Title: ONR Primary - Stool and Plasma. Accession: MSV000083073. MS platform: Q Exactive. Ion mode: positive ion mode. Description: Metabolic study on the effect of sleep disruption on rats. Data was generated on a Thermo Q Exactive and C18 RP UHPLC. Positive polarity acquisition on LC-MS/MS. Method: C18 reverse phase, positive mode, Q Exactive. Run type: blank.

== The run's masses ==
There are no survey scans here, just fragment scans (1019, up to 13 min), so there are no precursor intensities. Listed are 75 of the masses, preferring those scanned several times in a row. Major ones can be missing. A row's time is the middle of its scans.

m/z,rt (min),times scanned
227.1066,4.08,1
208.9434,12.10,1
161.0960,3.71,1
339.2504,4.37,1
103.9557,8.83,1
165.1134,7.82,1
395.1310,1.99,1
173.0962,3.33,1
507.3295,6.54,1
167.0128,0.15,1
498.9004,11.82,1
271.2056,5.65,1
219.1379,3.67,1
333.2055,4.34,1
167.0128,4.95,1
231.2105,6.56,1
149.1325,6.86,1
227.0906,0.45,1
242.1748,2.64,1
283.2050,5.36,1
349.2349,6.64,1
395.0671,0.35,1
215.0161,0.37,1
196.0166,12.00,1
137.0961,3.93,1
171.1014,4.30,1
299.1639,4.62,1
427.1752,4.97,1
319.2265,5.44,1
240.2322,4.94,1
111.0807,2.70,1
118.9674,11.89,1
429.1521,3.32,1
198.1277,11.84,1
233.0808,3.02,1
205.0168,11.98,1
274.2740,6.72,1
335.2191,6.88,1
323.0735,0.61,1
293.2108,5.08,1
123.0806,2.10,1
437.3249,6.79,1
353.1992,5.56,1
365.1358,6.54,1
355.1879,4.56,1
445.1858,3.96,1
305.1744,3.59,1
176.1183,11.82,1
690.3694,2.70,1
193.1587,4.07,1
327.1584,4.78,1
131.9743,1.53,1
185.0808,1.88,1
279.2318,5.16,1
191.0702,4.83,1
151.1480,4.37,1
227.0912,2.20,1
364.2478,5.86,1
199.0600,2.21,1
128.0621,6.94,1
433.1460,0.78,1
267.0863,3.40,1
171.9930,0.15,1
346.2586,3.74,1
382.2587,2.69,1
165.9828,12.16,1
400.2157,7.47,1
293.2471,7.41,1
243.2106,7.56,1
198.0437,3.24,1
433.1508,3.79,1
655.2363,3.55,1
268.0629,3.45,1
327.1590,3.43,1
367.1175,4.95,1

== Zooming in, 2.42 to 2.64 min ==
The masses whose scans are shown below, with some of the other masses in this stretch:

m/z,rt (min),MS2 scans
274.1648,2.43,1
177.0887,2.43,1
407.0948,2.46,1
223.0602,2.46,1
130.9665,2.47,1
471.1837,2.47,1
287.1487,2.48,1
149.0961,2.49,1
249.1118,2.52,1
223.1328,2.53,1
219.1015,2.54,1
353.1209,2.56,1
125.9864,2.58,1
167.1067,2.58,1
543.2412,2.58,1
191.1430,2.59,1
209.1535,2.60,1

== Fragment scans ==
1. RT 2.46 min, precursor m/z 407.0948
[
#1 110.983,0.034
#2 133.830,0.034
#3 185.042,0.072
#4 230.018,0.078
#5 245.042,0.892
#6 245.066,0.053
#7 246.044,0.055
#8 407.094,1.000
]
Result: [M+Na]+ of C17H20O10; probably Calycanthoside, COc1cc2ccc(=O)oc2c(OC)c1OC1OC(CO)C(O)C(O)C1O or a near isomer.
Assigned peaks: 407.094 precursor | 245.066 C10H13O7+ (loss of C7H7NaO3) | 245.042 C11H10NaO5+ (loss of C6H10O5) | 185.042 C6H10NaO5+
Candidates for C17H20O10 [M+Na]+, with the chance of each: Calycanthoside, COc1cc2ccc(=O)oc2c(OC)c1OC1OC(CO)C(O)C(O)C1O 17% | Tomenin, COc1cc2oc(=O)ccc2c(OC2OC(CO)C(O)C(O)C2O)c1OC 4% | COc1cc2ccc(=O)oc2c(OC2OC(CO)C(O)C(O)C2O)c1OC 3% | Mandshurin, COc1cc2oc(=O)ccc2c(OC)c1OC1OC(CO)C(O)C(O)C1O 3% | not listed 73%

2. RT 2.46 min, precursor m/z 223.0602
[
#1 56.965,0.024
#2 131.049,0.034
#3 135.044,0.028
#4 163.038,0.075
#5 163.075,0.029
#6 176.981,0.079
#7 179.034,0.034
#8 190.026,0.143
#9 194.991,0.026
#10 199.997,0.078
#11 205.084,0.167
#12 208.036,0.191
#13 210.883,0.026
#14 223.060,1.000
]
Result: Tentatively Fraxidin, COc1cc2ccc(=O)oc2c(O)c1OC or a related isomer (C11H10O5, [M+H]+). Class: Coumarins and derivatives.
Assigned peaks: 223.060 precursor | 208.036 C10H8O5+• | 190.026 C10H6O4+• | 179.034 C9H7O4+ (loss of C2H4O) | 163.038 C9H7O3+ (loss of C2H4O2) | 135.044 C8H7O2+ (loss of C3H4O3) | 131.049 C9H7O+ (loss of C2H4O4)
Candidates for C11H10O5 [M+H]+, with the chance of each: Fraxidin, COc1cc2ccc(=O)oc2c(O)c1OC 15% | Isofraxidin, COc1cc2ccc(=O)oc2c(OC)c1O 7% | 6-hydroxy-7,8-dimethoxycoumarin, COc1c(O)cc2ccc(=O)oc2c1OC 5% | not listed 73%

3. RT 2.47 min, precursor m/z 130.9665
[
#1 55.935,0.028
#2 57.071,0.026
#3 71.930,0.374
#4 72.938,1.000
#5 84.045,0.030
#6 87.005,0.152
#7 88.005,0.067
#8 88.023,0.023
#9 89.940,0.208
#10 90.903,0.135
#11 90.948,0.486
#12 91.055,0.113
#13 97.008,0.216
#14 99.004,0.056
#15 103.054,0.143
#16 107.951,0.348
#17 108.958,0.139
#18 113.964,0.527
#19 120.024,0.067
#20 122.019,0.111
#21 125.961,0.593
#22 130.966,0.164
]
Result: Probably not a sample metabolite as such: iron adduct ion, FeC2H5NO2+.

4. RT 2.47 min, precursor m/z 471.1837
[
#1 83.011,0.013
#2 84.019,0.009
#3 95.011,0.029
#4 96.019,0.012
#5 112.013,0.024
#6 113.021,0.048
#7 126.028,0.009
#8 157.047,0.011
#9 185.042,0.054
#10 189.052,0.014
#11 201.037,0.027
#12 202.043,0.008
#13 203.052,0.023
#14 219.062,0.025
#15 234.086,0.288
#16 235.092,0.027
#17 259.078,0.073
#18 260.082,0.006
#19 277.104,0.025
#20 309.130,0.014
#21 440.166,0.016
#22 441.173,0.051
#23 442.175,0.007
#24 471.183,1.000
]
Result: Likely formula C20H32O11 ([M+Na]+, ion C20H32NaO11+). Class: Benzene and substituted derivatives.
Assigned peaks: 471.183 precursor | 441.173 C19H30NaO10+ (loss of CH2O) | 259.078 C9H16NaO7+ | 234.086 C11H15NaO4+• | 219.062 C10H12NaO4+ | 203.052 C6H12NaO6+ | 201.037 C6H10NaO6+ | 189.052 C9H10NaO3+ | 185.042 C6H10NaO5+ | 113.021 C3H6NaO3+ | 95.011 C3H4NaO2+ | 83.011 C2H4NaO2+
Candidates for C20H32O11 [M+Na]+, with the chance of each: COc1cc(CCCO)cc(OC)c1OC(CO)COC1OC(CO)C(O)C(O)C1O (in silico) 19% | COc1cc(OC(CO)COC2OC(CO)C(O)C(O)C2O)c(OC)cc1CCCO 13% | not listed 68%

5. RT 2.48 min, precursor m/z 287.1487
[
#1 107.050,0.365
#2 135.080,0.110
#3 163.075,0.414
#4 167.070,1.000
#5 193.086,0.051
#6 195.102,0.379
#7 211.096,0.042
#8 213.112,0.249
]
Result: [M+H]+ of C14H22O6; best candidate, uncertain: COc1cc(CCCO)cc(OC)c1OC(CO)CO. Class: Benzene and substituted derivatives.
Assigned peaks: 213.112 C11H17O4+ (loss of C3H6O2) | 195.102 C11H15O3+ (loss of C3H8O3) | 193.086 C11H13O3+ | 167.070 C9H11O3+ (loss of C5H12O3) | 135.080 C9H11O+ (loss of C5H12O5) | 107.050 C7H7O+ (loss of C7H16O5)
Candidates for C14H22O6 [M+H]+, with the chance of each: COc1cc(CCCO)cc(OC)c1OC(CO)CO 68% | not listed 32%

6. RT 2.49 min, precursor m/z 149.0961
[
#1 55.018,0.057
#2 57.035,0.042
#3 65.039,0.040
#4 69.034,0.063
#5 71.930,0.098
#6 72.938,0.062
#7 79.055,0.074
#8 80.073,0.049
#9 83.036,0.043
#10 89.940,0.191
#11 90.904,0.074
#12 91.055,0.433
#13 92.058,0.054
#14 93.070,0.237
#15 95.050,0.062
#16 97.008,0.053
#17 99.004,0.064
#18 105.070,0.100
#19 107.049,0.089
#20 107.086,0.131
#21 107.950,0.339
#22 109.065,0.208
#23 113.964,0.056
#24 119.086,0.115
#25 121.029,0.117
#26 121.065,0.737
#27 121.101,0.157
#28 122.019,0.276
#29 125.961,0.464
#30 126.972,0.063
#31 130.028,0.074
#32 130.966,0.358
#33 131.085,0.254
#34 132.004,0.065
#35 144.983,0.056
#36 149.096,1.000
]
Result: The ion is C10H13O+.
Assigned peaks: 149.096 precursor | 131.085 C10H11+ (loss of H2O) | 121.101 C9H13+ (loss of CO) | 121.065 C8H9O+ (loss of C2H4) | 119.086 C9H11+ (loss of CH2O) | 109.065 C7H9O+ (loss of C3H4) | 107.086 C8H11+ (loss of C2H2O) | 107.049 C7H7O+ (loss of C3H6) | 105.070 C8H9+ (loss of C2H4O) | 95.050 C6H7O+ (loss of C4H6) | 93.070 C7H9+ (loss of C3H4O) | 91.055 C7H7+ (loss of C3H6O) | 79.055 C6H7+ (loss of C4H6O) | 69.034 C4H5O+ (loss of C6H8) | 65.039 C5H5+ (loss of C5H8O) | 57.035 C3H5O+ (loss of C7H8) | 55.018 C3H3O+ (loss of C7H10)

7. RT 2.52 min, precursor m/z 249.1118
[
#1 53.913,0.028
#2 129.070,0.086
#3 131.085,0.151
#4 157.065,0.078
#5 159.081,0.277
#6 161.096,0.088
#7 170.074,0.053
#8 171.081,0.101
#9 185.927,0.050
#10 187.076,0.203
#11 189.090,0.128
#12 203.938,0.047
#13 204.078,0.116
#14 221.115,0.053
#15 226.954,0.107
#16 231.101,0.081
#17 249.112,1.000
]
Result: The ion is C14H17O4+.
Assigned peaks: 249.112 precursor | 231.101 C14H15O3+ (loss of H2O) | 204.078 C12H12O3+• | 189.090 C12H13O2+ (loss of C2H4O2) | 187.076 C12H11O2+ (loss of C2H6O2) | 171.081 C12H11O+ (loss of C2H6O3) | 161.096 C11H13O+ (loss of C3H4O3) | 159.081 C11H11O+ (loss of C3H6O3) | 157.065 C11H9O+ (loss of C3H8O3) | 131.085 C10H11+ (loss of C4H6O4) | 129.070 C10H9+ (loss of C4H8O4)

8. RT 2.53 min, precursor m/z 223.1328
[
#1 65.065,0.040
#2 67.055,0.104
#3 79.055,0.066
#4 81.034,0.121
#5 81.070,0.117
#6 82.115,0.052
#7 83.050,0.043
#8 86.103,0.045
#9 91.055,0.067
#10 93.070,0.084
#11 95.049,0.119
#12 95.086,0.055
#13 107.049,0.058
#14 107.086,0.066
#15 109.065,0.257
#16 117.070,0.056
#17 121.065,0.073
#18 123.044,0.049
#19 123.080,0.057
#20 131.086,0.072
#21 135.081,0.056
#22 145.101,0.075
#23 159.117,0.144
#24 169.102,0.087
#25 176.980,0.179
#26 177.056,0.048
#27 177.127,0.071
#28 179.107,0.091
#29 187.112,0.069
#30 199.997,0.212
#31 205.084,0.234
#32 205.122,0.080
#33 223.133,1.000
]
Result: The ion is C13H19O3+.
Assigned peaks: 223.133 precursor | 205.122 C13H17O2+ (loss of H2O) | 187.112 C13H15O+ (loss of 2 H2O) | 179.107 C11H15O2+ (loss of C2H4O) | 177.127 C12H17O+ (loss of CH2O2) | 169.102 C13H13+ (loss of 3 H2O) | 159.117 C12H15+ (loss of CH2O2 + H2O) | 145.101 C11H13+ (loss of C2H6O3) | 135.081 C9H11O+ (loss of C4H8O2) | 131.086 C10H11+ (loss of C3H8O3) | 123.080 C8H11O+ (loss of C5H8O2) | 123.044 C7H7O2+ (loss of C6H12O) | 121.065 C8H9O+ (loss of C5H10O2) | 117.070 C9H9+ (loss of C4H10O3) | 109.065 C7H9O+ (loss of C6H10O2) | 107.086 C8H11+ (loss of C5H8O3) | 107.049 C7H7O+ (loss of C6H12O2) | 95.086 C7H11+ (loss of C6H8O3) | 95.049 C6H7O+ (loss of C7H12O2) | 93.070 C7H9+ (loss of C6H10O3) | 91.055 C7H7+ (loss of C6H12O3) | 81.070 C6H9+ (loss of C7H10O3) | 81.034 C5H5O+ (loss of C8H14O2) | 79.055 C6H7+ (loss of C7H12O3) | 67.055 C5H7+ (loss of C8H12O3)
Candidates, with the chance of each: 8-(3-hydroxy-5-oxocyclopenten-1-yl)octanoic acid, O=C(O)CCCCCCCC1=CC(O)CC1=O as [M+H-H2O]+ 7% | 8-(5-oxocyclopenten-1-yl)oct-6-enoic acid, O=C(O)CCCCC=CCC1=CCCC1=O as [M+H]+ 5% | O=C(O)CCCCCCC1C(=O)C=CC1CO as [M+H-H2O]+ 5% | not listed 83%

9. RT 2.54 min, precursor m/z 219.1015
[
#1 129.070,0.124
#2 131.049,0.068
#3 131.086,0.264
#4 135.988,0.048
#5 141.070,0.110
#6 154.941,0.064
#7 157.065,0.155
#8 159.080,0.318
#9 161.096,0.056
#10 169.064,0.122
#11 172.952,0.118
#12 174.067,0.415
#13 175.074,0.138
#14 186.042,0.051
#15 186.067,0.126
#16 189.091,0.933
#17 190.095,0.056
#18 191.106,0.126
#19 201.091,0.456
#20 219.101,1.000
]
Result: The ion is C13H15O3+.
Assigned peaks: 219.101 precursor | 201.091 C13H13O2+ (loss of H2O) | 191.106 C12H15O2+ (loss of CO) | 189.091 C12H13O2+ (loss of CH2O) | 186.067 C12H10O2+• | 174.067 C11H10O2+• | 169.064 C12H9O+ | 161.096 C11H13O+ (loss of C2H2O2) | 159.080 C11H11O+ (loss of C2H4O2) | 157.065 C11H9O+ (loss of C2H6O2) | 141.070 C11H9+ (loss of C2H6O3) | 131.086 C10H11+ (loss of C3H4O3) | 131.049 C9H7O+ (loss of C4H8O2) | 129.070 C10H9+ (loss of C3H6O3)

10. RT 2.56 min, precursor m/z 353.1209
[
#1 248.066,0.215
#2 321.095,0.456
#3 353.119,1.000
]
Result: Tentative composition C15H22NaO8+.
Assigned peaks: 353.119 precursor | 321.095 C14H18NaO7+ (loss of CH4O) | 248.066 C11H13NaO5+•

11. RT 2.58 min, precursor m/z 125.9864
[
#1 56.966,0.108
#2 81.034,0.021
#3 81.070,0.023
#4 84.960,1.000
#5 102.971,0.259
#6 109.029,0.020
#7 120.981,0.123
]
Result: Probably not a sample metabolite as such: calcium adduct ion, CaC3H4NO2+.

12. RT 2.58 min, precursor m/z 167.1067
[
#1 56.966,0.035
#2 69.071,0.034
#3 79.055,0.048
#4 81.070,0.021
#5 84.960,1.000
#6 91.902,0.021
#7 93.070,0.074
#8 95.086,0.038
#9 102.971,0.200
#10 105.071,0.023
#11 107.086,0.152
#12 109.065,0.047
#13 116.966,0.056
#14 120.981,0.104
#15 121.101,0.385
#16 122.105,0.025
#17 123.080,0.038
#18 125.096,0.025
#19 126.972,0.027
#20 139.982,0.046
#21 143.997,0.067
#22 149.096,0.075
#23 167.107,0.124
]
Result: The ion is C10H15O2+. Some main peaks are unassigned, so the spectrum may be mixed.

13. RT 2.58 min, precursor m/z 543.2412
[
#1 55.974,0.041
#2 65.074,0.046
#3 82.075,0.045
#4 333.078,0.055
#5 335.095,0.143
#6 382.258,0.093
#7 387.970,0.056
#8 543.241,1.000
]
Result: Tentative composition C24H40NaO12+.

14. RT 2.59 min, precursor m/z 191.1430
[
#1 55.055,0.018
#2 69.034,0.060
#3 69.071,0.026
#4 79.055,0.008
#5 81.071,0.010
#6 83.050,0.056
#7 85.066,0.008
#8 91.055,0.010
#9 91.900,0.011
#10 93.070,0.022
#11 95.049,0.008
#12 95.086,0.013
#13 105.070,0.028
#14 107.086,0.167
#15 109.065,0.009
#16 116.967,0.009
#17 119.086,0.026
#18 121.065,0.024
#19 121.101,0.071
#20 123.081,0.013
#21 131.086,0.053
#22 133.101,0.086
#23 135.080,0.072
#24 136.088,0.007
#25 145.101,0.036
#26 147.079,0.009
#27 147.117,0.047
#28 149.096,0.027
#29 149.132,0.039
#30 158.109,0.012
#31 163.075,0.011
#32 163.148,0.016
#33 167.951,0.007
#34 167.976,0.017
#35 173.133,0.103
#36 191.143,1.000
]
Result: The ion is C13H19O+. Class: Organooxygen compounds.
Assigned peaks: 191.143 precursor | 173.133 C13H17+ (loss of H2O) | 163.148 C12H19+ (loss of CO) | 149.132 C11H17+ (loss of C2H2O) | 149.096 C10H13O+ (loss of C3H6) | 147.117 C11H15+ (loss of C2H4O) | 145.101 C11H13+ (loss of C2H6O) | 135.080 C9H11O+ (loss of C4H8) | 133.101 C10H13+ (loss of C3H6O) | 131.086 C10H11+ (loss of C3H8O) | 123.081 C8H11O+ (loss of C5H8) | 121.101 C9H13+ (loss of C4H6O) | 121.065 C8H9O+ (loss of C5H10) | 119.086 C9H11+ (loss of C4H8O) | 109.065 C7H9O+ (loss of C6H10) | 107.086 C8H11+ (loss of C5H8O) | 105.070 C8H9+ (loss of C5H10O) | 95.086 C7H11+ (loss of C6H8O) | 95.049 C6H7O+ (loss of C7H12) | 93.070 C7H9+ (loss of C6H10O) | 91.055 C7H7+ (loss of C6H12O) | 85.066 C5H9O+ (loss of C8H10) | 83.050 C5H7O+ (loss of C8H12) | 81.071 C6H9+ (loss of C7H10O) | 79.055 C6H7+ (loss of C7H12O) | 69.071 C5H9+ (loss of C8H10O) | 69.034 C4H5O+ (loss of C9H14) | 55.055 C4H7+ (loss of C9H12O)

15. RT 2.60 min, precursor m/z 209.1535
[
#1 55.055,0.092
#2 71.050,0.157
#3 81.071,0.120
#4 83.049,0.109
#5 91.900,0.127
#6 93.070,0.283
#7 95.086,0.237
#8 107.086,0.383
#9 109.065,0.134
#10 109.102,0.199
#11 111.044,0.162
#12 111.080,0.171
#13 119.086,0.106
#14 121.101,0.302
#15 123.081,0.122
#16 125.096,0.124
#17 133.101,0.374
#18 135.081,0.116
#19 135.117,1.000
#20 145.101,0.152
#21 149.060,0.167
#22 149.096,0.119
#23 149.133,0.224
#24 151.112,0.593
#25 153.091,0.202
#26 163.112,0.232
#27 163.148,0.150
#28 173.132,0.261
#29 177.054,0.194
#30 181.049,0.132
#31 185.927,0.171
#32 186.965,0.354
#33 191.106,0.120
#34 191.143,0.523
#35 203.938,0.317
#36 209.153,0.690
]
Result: The ion is C13H21O2+.
Assigned peaks: 209.153 precursor | 191.143 C13H19O+ (loss of H2O) | 163.148 C12H19+ (loss of CH2O2) | 163.112 C11H15O+ (loss of C2H6O) | 153.091 C9H13O2+ (loss of C4H8) | 151.112 C10H15O+ (loss of C3H6O) | 149.133 C11H17+ (loss of C2H4O2) | 149.096 C10H13O+ (loss of C3H8O) | 145.101 C11H13+ | 135.117 C10H15+ (loss of C3H6O2) | 135.081 C9H11O+ (loss of C4H10O) | 133.101 C10H13+ (loss of C3H8O2) | 125.096 C8H13O+ (loss of C5H8O) | 123.081 C8H11O+ (loss of C5H10O) | 121.101 C9H13+ (loss of C4H8O2) | 119.086 C9H11+ (loss of C4H10O2) | 111.080 C7H11O+ (loss of C6H10O) | 111.044 C6H7O2+ (loss of C7H14) | 109.102 C8H13+ (loss of C5H8O2) | 109.065 C7H9O+ (loss of C6H12O) | 107.086 C8H11+ (loss of C5H10O2) | 95.086 C7H11+ (loss of C6H10O2) | 93.070 C7H9+ (loss of C6H12O2) | 83.049 C5H7O+ (loss of C8H14O) | 81.071 C6H9+ (loss of C7H12O2) | 71.050 C4H7O+ (loss of C9H14O) | 55.055 C4H7+ (loss of C9H14O2)

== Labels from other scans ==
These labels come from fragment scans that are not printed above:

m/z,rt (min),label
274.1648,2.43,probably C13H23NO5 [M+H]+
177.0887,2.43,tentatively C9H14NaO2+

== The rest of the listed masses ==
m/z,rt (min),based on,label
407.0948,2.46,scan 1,"likely Calycanthoside or an isomer, C17H20O10 [M+Na]+"
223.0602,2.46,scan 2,"tentatively Fraxidin or an isomer, C11H10O5 [M+H]+"
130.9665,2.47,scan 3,probably an iron adduct ion
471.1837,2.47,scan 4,probably C20H32O11 [M+Na]+
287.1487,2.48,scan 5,"tentatively COc1cc(CCCO)cc(OC)c1OC(CO)CO, C14H22O6 [M+H]+"
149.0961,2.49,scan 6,C10H13O+
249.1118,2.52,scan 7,C14H17O4+
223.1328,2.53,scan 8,C13H19O3+
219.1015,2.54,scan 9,C13H15O3+
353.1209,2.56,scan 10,tentatively C15H22NaO8+
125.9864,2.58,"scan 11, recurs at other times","probably a calcium adduct ion (perhaps background, or a peak's tail)"
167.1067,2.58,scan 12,probably C10H15O2+ (the spectrum may be mixed)
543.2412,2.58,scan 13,tentatively C24H40NaO12+
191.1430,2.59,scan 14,C13H19O+
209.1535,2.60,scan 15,C13H21O2+